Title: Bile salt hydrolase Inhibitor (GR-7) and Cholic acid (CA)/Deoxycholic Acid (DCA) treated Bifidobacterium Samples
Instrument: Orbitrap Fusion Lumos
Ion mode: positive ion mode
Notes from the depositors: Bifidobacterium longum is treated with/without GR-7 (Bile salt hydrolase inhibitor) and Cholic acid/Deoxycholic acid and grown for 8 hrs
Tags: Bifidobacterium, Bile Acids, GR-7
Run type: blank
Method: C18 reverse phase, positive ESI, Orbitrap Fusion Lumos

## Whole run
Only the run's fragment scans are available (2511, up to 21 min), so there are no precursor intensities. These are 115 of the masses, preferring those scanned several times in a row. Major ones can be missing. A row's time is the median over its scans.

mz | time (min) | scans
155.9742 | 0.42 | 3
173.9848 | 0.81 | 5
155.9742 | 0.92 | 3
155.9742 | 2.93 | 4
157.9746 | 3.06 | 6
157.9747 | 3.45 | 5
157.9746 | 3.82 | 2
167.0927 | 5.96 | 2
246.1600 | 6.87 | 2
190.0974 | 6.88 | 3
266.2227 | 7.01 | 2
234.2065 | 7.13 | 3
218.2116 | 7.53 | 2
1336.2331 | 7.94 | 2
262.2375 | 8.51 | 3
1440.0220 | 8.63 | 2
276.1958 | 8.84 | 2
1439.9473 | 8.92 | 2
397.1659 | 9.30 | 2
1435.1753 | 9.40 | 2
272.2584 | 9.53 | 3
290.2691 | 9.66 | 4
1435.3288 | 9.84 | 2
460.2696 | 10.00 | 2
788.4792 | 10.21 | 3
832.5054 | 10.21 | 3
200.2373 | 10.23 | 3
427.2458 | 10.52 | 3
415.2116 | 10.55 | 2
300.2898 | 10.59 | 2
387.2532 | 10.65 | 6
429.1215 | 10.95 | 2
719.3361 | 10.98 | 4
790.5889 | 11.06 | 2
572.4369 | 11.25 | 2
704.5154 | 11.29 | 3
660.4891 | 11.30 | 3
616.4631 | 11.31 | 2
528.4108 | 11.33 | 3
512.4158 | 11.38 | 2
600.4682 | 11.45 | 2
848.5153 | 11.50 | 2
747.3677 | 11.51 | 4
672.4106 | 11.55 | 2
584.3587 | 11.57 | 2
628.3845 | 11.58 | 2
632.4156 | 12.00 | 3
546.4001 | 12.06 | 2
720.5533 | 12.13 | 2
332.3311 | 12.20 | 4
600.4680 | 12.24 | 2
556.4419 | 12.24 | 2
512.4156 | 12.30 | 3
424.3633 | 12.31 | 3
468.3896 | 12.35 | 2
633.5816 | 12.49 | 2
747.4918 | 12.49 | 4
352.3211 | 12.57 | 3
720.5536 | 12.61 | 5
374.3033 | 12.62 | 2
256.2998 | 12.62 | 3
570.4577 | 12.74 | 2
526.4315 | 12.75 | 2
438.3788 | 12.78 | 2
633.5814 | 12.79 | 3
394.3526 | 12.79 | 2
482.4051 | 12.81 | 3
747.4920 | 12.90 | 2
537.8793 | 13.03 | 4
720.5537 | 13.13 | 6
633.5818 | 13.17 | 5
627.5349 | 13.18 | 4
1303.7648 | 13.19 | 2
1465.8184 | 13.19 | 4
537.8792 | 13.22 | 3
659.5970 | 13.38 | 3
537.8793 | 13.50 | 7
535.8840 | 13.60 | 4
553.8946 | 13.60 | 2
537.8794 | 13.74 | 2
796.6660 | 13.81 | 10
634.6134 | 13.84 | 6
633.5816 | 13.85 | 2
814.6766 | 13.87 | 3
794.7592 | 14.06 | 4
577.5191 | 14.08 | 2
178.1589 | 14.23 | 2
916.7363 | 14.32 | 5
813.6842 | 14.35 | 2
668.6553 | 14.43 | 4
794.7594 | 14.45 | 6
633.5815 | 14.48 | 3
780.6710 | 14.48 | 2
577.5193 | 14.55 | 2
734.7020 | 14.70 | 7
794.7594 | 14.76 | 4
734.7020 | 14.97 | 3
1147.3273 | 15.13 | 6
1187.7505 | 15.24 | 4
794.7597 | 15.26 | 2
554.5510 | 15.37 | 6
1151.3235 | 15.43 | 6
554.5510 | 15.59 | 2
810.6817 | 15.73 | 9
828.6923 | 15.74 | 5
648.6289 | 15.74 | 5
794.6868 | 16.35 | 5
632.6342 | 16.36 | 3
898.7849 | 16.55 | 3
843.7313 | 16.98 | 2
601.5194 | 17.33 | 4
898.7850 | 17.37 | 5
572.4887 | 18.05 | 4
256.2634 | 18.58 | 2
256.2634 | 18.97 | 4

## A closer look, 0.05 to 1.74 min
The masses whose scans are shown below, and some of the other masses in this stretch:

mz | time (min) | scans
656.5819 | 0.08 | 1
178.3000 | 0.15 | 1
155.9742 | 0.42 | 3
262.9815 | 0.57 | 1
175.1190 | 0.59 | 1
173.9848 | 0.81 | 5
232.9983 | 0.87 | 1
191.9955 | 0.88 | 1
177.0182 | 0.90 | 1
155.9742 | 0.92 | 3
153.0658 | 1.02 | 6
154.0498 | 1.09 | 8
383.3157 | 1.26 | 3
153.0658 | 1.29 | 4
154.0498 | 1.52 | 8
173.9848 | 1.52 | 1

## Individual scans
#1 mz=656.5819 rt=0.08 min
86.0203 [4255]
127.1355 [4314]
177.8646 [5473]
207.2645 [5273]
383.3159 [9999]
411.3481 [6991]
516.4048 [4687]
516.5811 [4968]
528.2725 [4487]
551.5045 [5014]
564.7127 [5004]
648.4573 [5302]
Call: The ion is C39H78NO6+.

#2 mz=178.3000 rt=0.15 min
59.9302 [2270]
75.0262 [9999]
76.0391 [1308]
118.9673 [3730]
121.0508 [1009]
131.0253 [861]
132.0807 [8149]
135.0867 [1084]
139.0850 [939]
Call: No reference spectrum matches. No confident formula.

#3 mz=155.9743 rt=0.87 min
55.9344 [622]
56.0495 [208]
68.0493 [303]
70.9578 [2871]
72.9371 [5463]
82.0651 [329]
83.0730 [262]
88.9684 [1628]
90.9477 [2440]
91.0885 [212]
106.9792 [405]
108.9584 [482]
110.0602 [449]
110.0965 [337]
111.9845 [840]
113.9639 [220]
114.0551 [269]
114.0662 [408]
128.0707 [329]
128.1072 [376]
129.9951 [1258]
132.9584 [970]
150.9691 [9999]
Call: Likely inorganic or metal-containing ion.

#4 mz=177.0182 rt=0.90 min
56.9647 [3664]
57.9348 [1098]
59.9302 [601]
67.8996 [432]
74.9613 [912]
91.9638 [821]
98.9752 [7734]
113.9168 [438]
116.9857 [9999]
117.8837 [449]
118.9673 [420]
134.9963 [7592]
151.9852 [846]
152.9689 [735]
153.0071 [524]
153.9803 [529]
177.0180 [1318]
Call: Likely inorganic or metal-containing ion.

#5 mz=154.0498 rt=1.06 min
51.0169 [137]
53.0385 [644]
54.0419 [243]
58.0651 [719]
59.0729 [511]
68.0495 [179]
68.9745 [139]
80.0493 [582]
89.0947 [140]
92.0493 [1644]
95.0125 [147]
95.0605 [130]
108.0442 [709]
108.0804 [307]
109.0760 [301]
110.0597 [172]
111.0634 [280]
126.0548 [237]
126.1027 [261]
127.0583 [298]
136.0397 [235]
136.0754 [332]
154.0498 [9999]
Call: Likely formula C7H7NO3 ([M+H]+, ion C7H8NO3+).
Annotated peaks:
  154.0498 precursor
  136.0397 C7H6NO2+ loss of H2O
  126.0548 C6H8NO2+ loss of CO
  110.0597 C6H8NO+ loss of CO2
  108.0442 C6H6NO+ loss of CH2O2
  95.0125 C5H3O2+ loss of C2H5NO
  92.0493 C6H6N+ loss of CH2O3
  80.0493 C5H6N+ loss of C2H2O3
  68.0495 C4H6N+ loss of C3H2O3
  53.0385 C4H5+

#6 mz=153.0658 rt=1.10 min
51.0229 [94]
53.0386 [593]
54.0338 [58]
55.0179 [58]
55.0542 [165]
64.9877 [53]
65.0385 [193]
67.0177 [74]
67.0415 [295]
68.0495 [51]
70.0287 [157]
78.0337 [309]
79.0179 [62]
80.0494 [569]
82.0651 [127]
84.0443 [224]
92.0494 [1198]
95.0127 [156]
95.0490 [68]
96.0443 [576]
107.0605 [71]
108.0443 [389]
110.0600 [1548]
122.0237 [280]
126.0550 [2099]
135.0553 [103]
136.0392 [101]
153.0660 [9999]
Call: [M+H]+ of C7H8N2O2: N1-Methyl-2-pyridone-5-carboxamide, Cn1cc(C(N)=O)ccc1=O, or an isomer much like it. Likely class: Pyridines and derivatives.
Chance of each structure for C7H8N2O2 [M+H]+:
  N1-Methyl-2-pyridone-5-carboxamide, Cn1cc(C(N)=O)ccc1=O (48%)
  none of these (52%)
Annotated peaks:
  153.0660 precursor
  136.0392 C7H6NO2+ loss of NH3
  135.0553 C7H7N2O+ loss of H2O
  126.0550 C6H8NO2+ loss of HCN
  122.0237 C6H4NO2+ loss of CH5N
  110.0600 C6H8NO+ loss of HNCO
  108.0443 C6H6NO+ loss of CH3NO
  96.0443 C5H6NO+ loss of C2H3NO
  95.0127 C5H3O2+ loss of C2H6N2
  92.0494 C6H6N+ loss of CH3NO2
  84.0443 C4H6NO+ loss of C3H3NO
  82.0651 C5H8N+ loss of C2HNO2
  80.0494 C5H6N+ loss of C2H3NO2
  78.0337 C5H4N+ loss of C2H5NO2
  70.0287 C3H4NO+ loss of C4H5NO
  65.0385 C5H5+ loss of C2H4N2O2
  55.0542 C4H7+ loss of C3H2N2O2
  53.0386 C4H5+
  51.0229 C4H3+

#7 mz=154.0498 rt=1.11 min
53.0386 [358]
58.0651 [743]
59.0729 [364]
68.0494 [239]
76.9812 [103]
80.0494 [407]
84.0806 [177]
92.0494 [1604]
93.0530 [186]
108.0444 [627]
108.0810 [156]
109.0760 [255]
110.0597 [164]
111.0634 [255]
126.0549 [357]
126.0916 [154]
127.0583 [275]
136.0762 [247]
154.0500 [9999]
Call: Likely formula C7H7NO3 ([M+H]+, ion C7H8NO3+).
Annotated peaks:
  154.0500 precursor
  126.0549 C6H8NO2+ loss of CO
  110.0597 C6H8NO+ loss of CO2
  108.0444 C6H6NO+ loss of CH2O2
  92.0494 C6H6N+ loss of CH2O3
  80.0494 C5H6N+ loss of C2H2O3
  68.0494 C4H6N+ loss of C3H2O3
  53.0386 C4H5+

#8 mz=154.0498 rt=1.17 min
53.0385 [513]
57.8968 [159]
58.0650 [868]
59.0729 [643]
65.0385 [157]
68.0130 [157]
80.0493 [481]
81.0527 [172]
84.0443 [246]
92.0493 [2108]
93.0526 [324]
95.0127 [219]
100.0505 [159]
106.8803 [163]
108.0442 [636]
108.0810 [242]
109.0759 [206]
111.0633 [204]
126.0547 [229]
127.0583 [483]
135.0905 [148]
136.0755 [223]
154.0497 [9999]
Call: Likely formula C7H7NO3 ([M+H]+, ion C7H8NO3+).
Annotated peaks:
  154.0497 precursor
  126.0547 C6H8NO2+ loss of CO
  108.0442 C6H6NO+ loss of CH2O2
  95.0127 C5H3O2+ loss of C2H5NO
  92.0493 C6H6N+ loss of CH2O3
  84.0443 C4H6NO+ loss of C3H2O2
  80.0493 C5H6N+ loss of C2H2O3
  68.0130 C3H2NO+ loss of C4H6O2
  65.0385 C5H5+ loss of C2H3NO3
  53.0385 C4H5+

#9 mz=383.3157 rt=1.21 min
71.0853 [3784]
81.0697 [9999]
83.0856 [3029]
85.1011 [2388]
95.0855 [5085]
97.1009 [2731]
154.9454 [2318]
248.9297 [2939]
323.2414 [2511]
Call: The ion is C23H43O4+. Possibly formed in the source.
Annotated peaks:
  97.1009 C7H13+
  95.0855 C7H11+
  85.1011 C6H13+
  83.0856 C6H11+
  81.0697 C6H9+
  71.0853 C5H11+

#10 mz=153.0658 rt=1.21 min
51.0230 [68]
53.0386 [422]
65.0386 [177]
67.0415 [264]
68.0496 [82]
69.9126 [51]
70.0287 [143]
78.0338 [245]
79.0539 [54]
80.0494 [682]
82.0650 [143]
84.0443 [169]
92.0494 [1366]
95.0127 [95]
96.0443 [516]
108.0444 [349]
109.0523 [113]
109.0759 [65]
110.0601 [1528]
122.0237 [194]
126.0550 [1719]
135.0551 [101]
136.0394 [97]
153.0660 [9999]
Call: [M+H]+ of C7H8N2O2: N1-Methyl-2-pyridone-5-carboxamide, Cn1cc(C(N)=O)ccc1=O, or an isomer much like it. Likely class: Pyridines and derivatives.
Chance of each structure for C7H8N2O2 [M+H]+:
  N1-Methyl-2-pyridone-5-carboxamide, Cn1cc(C(N)=O)ccc1=O (48%)
  none of these (52%)
Annotated peaks:
  153.0660 precursor
  136.0394 C7H6NO2+ loss of NH3
  135.0551 C7H7N2O+ loss of H2O
  126.0550 C6H8NO2+ loss of HCN
  122.0237 C6H4NO2+ loss of CH5N
  110.0601 C6H8NO+ loss of HNCO
  108.0444 C6H6NO+ loss of CH3NO
  96.0443 C5H6NO+ loss of C2H3NO
  95.0127 C5H3O2+ loss of C2H6N2
  92.0494 C6H6N+ loss of CH3NO2
  84.0443 C4H6NO+ loss of C3H3NO
  82.0650 C5H8N+ loss of C2HNO2
  80.0494 C5H6N+ loss of C2H3NO2
  78.0338 C5H4N+ loss of C2H5NO2
  70.0287 C3H4NO+ loss of C4H5NO
  68.0496 C4H6N+ loss of C3H3NO2
  65.0386 C5H5+ loss of C2H4N2O2
  53.0386 C4H5+

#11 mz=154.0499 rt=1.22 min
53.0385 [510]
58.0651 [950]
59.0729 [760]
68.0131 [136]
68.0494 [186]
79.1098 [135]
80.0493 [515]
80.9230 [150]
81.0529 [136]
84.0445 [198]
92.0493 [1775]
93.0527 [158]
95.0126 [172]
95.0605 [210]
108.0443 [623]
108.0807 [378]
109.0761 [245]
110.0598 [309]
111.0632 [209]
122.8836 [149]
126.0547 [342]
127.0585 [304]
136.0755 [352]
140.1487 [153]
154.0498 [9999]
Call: Likely formula C7H7NO3 ([M+H]+, ion C7H8NO3+).
Annotated peaks:
  154.0498 precursor
  126.0547 C6H8NO2+ loss of CO
  110.0598 C6H8NO+ loss of CO2
  108.0443 C6H6NO+ loss of CH2O2
  95.0126 C5H3O2+ loss of C2H5NO
  92.0493 C6H6N+ loss of CH2O3
  84.0445 C4H6NO+ loss of C3H2O2
  80.0493 C5H6N+ loss of C2H2O3
  68.0494 C4H6N+ loss of C3H2O3
  68.0131 C3H2NO+ loss of C4H6O2
  53.0385 C4H5+

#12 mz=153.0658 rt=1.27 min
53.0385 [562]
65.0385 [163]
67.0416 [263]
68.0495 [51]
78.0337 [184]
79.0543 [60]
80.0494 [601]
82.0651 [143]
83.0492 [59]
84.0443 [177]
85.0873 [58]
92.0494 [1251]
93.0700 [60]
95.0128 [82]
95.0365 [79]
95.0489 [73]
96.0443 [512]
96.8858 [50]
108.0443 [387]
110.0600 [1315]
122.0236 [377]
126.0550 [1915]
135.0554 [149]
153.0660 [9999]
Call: [M+H]+ of C7H8N2O2: N1-Methyl-2-pyridone-5-carboxamide, Cn1cc(C(N)=O)ccc1=O, or an isomer much like it. Likely class: Pyridines and derivatives.
Chance of each structure for C7H8N2O2 [M+H]+:
  N1-Methyl-2-pyridone-5-carboxamide, Cn1cc(C(N)=O)ccc1=O (48%)
  none of these (52%)
Annotated peaks:
  153.0660 precursor
  135.0554 C7H7N2O+ loss of H2O
  126.0550 C6H8NO2+ loss of HCN
  122.0236 C6H4NO2+ loss of CH5N
  110.0600 C6H8NO+ loss of HNCO
  108.0443 C6H6NO+ loss of CH3NO
  96.0443 C5H6NO+ loss of C2H3NO
  95.0128 C5H3O2+ loss of C2H6N2
  92.0494 C6H6N+ loss of CH3NO2
  84.0443 C4H6NO+ loss of C3H3NO
  82.0651 C5H8N+ loss of C2HNO2
  80.0494 C5H6N+ loss of C2H3NO2
  78.0337 C5H4N+ loss of C2H5NO2
  65.0385 C5H5+ loss of C2H4N2O2
  53.0385 C4H5+

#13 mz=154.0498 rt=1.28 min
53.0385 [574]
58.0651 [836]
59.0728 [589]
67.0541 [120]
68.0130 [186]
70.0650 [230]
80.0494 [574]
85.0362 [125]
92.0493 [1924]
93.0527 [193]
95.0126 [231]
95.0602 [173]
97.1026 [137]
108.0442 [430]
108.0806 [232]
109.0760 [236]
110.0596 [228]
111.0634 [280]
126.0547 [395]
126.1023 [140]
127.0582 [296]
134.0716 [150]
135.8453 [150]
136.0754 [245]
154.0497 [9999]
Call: Likely formula C7H7NO3 ([M+H]+, ion C7H8NO3+).
Annotated peaks:
  154.0497 precursor
  126.0547 C6H8NO2+ loss of CO
  110.0596 C6H8NO+ loss of CO2
  108.0442 C6H6NO+ loss of CH2O2
  95.0126 C5H3O2+ loss of C2H5NO
  92.0493 C6H6N+ loss of CH2O3
  80.0494 C5H6N+ loss of C2H2O3
  70.0650 C4H8N+ loss of C3O3
  68.0130 C3H2NO+ loss of C4H6O2
  67.0541 C5H7+ loss of C2HNO3
  53.0385 C4H5+

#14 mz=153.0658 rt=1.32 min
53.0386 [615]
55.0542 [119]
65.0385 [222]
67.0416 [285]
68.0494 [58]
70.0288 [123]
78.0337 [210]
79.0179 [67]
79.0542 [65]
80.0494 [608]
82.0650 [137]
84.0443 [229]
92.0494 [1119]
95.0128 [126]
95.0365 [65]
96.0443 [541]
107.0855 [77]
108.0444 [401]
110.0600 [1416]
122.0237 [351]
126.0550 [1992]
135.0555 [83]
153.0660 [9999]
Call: [M+H]+ of C7H8N2O2: N1-Methyl-2-pyridone-5-carboxamide, Cn1cc(C(N)=O)ccc1=O, or an isomer much like it. Likely class: Pyridines and derivatives.
Chance of each structure for C7H8N2O2 [M+H]+:
  N1-Methyl-2-pyridone-5-carboxamide, Cn1cc(C(N)=O)ccc1=O (48%)
  none of these (52%)
Annotated peaks:
  153.0660 precursor
  135.0555 C7H7N2O+ loss of H2O
  126.0550 C6H8NO2+ loss of HCN
  122.0237 C6H4NO2+ loss of CH5N
  110.0600 C6H8NO+ loss of HNCO
  108.0444 C6H6NO+ loss of CH3NO
  96.0443 C5H6NO+ loss of C2H3NO
  95.0128 C5H3O2+ loss of C2H6N2
  92.0494 C6H6N+ loss of CH3NO2
  84.0443 C4H6NO+ loss of C3H3NO
  82.0650 C5H8N+ loss of C2HNO2
  80.0494 C5H6N+ loss of C2H3NO2
  78.0337 C5H4N+ loss of C2H5NO2
  70.0288 C3H4NO+ loss of C4H5NO
  65.0385 C5H5+ loss of C2H4N2O2
  55.0542 C4H7+ loss of C3H2N2O2
  53.0386 C4H5+

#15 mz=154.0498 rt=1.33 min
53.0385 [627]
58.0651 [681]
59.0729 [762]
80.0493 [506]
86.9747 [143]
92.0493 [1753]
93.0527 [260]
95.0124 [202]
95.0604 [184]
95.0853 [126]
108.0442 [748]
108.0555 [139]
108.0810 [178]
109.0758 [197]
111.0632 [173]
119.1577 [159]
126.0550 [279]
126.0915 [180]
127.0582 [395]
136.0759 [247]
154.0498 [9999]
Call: Likely formula C7H7NO3 ([M+H]+, ion C7H8NO3+).
Annotated peaks:
  154.0498 precursor
  126.0550 C6H8NO2+ loss of CO
  108.0442 C6H6NO+ loss of CH2O2
  95.0124 C5H3O2+ loss of C2H5NO
  92.0493 C6H6N+ loss of CH2O3
  80.0493 C5H6N+ loss of C2H2O3
  53.0385 C4H5+

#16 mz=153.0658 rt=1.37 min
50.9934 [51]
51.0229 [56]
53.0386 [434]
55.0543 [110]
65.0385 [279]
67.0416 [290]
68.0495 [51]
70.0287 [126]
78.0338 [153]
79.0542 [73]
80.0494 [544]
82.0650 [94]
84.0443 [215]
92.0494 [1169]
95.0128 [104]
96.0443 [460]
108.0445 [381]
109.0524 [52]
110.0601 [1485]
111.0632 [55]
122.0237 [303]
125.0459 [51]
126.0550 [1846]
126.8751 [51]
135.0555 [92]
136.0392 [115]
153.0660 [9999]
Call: [M+H]+ of C7H8N2O2: N1-Methyl-2-pyridone-5-carboxamide, Cn1cc(C(N)=O)ccc1=O, or an isomer much like it. Likely class: Pyridines and derivatives.
Chance of each structure for C7H8N2O2 [M+H]+:
  N1-Methyl-2-pyridone-5-carboxamide, Cn1cc(C(N)=O)ccc1=O (48%)
  none of these (52%)
Annotated peaks:
  153.0660 precursor
  136.0392 C7H6NO2+ loss of NH3
  135.0555 C7H7N2O+ loss of H2O
  126.0550 C6H8NO2+ loss of HCN
  122.0237 C6H4NO2+ loss of CH5N
  110.0601 C6H8NO+ loss of HNCO
  108.0445 C6H6NO+ loss of CH3NO
  96.0443 C5H6NO+ loss of C2H3NO
  95.0128 C5H3O2+ loss of C2H6N2
  92.0494 C6H6N+ loss of CH3NO2
  84.0443 C4H6NO+ loss of C3H3NO
  82.0650 C5H8N+ loss of C2HNO2
  80.0494 C5H6N+ loss of C2H3NO2
  78.0338 C5H4N+ loss of C2H5NO2
  70.0287 C3H4NO+ loss of C4H5NO
  65.0385 C5H5+ loss of C2H4N2O2
  55.0543 C4H7+ loss of C3H2N2O2
  53.0386 C4H5+

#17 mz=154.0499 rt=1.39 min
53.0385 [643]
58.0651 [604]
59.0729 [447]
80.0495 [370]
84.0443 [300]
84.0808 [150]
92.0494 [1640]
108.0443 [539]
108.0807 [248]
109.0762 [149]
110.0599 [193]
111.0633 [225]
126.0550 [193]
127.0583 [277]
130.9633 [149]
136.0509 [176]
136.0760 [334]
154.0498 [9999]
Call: Likely formula C7H7NO3 ([M+H]+, ion C7H8NO3+).
Annotated peaks:
  154.0498 precursor
  126.0550 C6H8NO2+ loss of CO
  110.0599 C6H8NO+ loss of CO2
  108.0443 C6H6NO+ loss of CH2O2
  92.0494 C6H6N+ loss of CH2O3
  84.0443 C4H6NO+ loss of C3H2O2
  80.0495 C5H6N+ loss of C2H2O3
  53.0385 C4H5+

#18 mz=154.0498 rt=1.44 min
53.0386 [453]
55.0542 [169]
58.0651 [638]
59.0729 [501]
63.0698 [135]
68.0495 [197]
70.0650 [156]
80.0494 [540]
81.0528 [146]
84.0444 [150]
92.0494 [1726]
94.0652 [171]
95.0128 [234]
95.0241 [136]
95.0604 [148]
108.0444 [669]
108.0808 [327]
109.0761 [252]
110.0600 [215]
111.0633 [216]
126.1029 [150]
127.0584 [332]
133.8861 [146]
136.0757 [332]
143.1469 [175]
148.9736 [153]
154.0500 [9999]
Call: Likely formula C7H7NO3 ([M+H]+, ion C7H8NO3+).
Annotated peaks:
  154.0500 precursor
  110.0600 C6H8NO+ loss of CO2
  108.0444 C6H6NO+ loss of CH2O2
  95.0128 C5H3O2+ loss of C2H5NO
  92.0494 C6H6N+ loss of CH2O3
  84.0444 C4H6NO+ loss of C3H2O2
  80.0494 C5H6N+ loss of C2H2O3
  70.0650 C4H8N+ loss of C3O3
  68.0495 C4H6N+ loss of C3H2O3
  55.0542 C4H7+ loss of C3HNO3
  53.0386 C4H5+

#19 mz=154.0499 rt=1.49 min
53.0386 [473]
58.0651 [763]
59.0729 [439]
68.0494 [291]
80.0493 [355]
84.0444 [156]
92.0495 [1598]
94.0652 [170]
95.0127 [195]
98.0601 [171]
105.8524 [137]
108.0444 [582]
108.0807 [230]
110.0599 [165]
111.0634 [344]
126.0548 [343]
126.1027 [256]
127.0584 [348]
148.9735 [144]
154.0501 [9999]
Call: Likely formula C7H7NO3 ([M+H]+, ion C7H8NO3+).
Annotated peaks:
  154.0501 precursor
  126.0548 C6H8NO2+ loss of CO
  110.0599 C6H8NO+ loss of CO2
  108.0444 C6H6NO+ loss of CH2O2
  98.0601 C5H8NO+ loss of C2O2
  95.0127 C5H3O2+ loss of C2H5NO
  92.0495 C6H6N+ loss of CH2O3
  84.0444 C4H6NO+ loss of C3H2O2
  80.0493 C5H6N+ loss of C2H2O3
  68.0494 C4H6N+ loss of C3H2O3
  53.0386 C4H5+

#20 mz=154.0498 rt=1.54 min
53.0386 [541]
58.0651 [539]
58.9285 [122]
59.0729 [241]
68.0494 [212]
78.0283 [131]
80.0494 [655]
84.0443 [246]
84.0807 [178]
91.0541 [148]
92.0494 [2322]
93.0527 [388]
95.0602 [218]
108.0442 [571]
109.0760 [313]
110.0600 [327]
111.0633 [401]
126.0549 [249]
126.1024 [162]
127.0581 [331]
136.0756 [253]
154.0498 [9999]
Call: Likely formula C7H7NO3 ([M+H]+, ion C7H8NO3+).
Annotated peaks:
  154.0498 precursor
  126.0549 C6H8NO2+ loss of CO
  110.0600 C6H8NO+ loss of CO2
  108.0442 C6H6NO+ loss of CH2O2
  92.0494 C6H6N+ loss of CH2O3
  84.0443 C4H6NO+ loss of C3H2O2
  80.0494 C5H6N+ loss of C2H2O3
  68.0494 C4H6N+ loss of C3H2O3
  53.0386 C4H5+

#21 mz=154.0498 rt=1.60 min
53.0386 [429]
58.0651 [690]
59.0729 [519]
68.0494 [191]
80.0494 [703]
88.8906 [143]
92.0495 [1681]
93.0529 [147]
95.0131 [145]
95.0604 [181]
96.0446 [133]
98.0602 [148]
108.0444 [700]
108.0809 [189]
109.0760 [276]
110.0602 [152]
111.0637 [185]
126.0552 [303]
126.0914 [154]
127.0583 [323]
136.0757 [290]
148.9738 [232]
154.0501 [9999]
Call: Likely formula C7H7NO3 ([M+H]+, ion C7H8NO3+).
Annotated peaks:
  154.0501 precursor
  126.0552 C6H8NO2+ loss of CO
  110.0602 C6H8NO+ loss of CO2
  108.0444 C6H6NO+ loss of CH2O2
  98.0602 C5H8NO+ loss of C2O2
  96.0446 C5H6NO+ loss of C2H2O2
  95.0131 C5H3O2+ loss of C2H5NO
  92.0495 C6H6N+ loss of CH2O3
  80.0494 C5H6N+ loss of C2H2O3
  68.0494 C4H6N+ loss of C3H2O3
  53.0386 C4H5+

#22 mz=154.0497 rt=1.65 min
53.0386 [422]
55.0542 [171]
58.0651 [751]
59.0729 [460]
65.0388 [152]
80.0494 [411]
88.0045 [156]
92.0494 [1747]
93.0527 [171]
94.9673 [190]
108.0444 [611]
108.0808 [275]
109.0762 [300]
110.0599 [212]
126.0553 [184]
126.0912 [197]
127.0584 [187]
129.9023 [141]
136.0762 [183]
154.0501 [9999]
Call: Likely formula C7H7NO3 ([M+H]+, ion C7H8NO3+).
Annotated peaks:
  154.0501 precursor
  126.0553 C6H8NO2+ loss of CO
  110.0599 C6H8NO+ loss of CO2
  108.0444 C6H6NO+ loss of CH2O2
  92.0494 C6H6N+ loss of CH2O3
  80.0494 C5H6N+ loss of C2H2O3
  65.0388 C5H5+ loss of C2H3NO3
  55.0542 C4H7+ loss of C3HNO3
  53.0386 C4H5+

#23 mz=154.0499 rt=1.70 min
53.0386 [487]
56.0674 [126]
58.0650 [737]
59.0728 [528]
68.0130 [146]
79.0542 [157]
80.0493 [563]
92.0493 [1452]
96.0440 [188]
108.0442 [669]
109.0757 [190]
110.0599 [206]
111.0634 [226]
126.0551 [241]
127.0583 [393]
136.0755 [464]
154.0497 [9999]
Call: Likely formula C7H7NO3 ([M+H]+, ion C7H8NO3+).
Annotated peaks:
  154.0497 precursor
  126.0551 C6H8NO2+ loss of CO
  110.0599 C6H8NO+ loss of CO2
  108.0442 C6H6NO+ loss of CH2O2
  96.0440 C5H6NO+ loss of C2H2O2
  92.0493 C6H6N+ loss of CH2O3
  80.0493 C5H6N+ loss of C2H2O3
  79.0542 C6H7+ loss of CHNO3
  68.0130 C3H2NO+ loss of C4H6O2
  53.0386 C4H5+

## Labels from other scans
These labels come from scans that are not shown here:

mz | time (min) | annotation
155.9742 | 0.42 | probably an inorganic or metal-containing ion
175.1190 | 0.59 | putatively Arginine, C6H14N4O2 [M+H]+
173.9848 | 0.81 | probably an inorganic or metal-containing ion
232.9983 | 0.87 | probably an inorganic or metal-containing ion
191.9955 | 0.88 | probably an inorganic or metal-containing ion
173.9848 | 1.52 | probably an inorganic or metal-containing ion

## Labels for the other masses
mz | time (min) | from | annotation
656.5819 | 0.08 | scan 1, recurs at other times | probably C39H78NO6+ (perhaps background, or a peak's tail)
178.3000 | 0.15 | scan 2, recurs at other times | unassigned (perhaps background, or a peak's tail)
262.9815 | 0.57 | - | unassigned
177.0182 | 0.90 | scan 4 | probably an inorganic or metal-containing ion
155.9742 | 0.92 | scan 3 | probably an inorganic or metal-containing ion
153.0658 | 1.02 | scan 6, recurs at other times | N1-Methyl-2-pyridone-5-carboxamide or an isomer, C7H8N2O2 [M+H]+ (perhaps background, or a peak's tail)
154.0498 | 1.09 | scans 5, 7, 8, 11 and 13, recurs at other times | probably C7H7NO3 [M+H]+ (perhaps background, or a peak's tail)
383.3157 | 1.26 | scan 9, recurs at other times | C23H43O4+ (perhaps background, or a peak's tail)
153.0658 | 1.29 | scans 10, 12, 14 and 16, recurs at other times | N1-Methyl-2-pyridone-5-carboxamide or an isomer, C7H8N2O2 [M+H]+ (perhaps background, or a peak's tail)
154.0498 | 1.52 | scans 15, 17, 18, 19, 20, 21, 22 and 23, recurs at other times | probably C7H7NO3 [M+H]+ (perhaps background, or a peak's tail)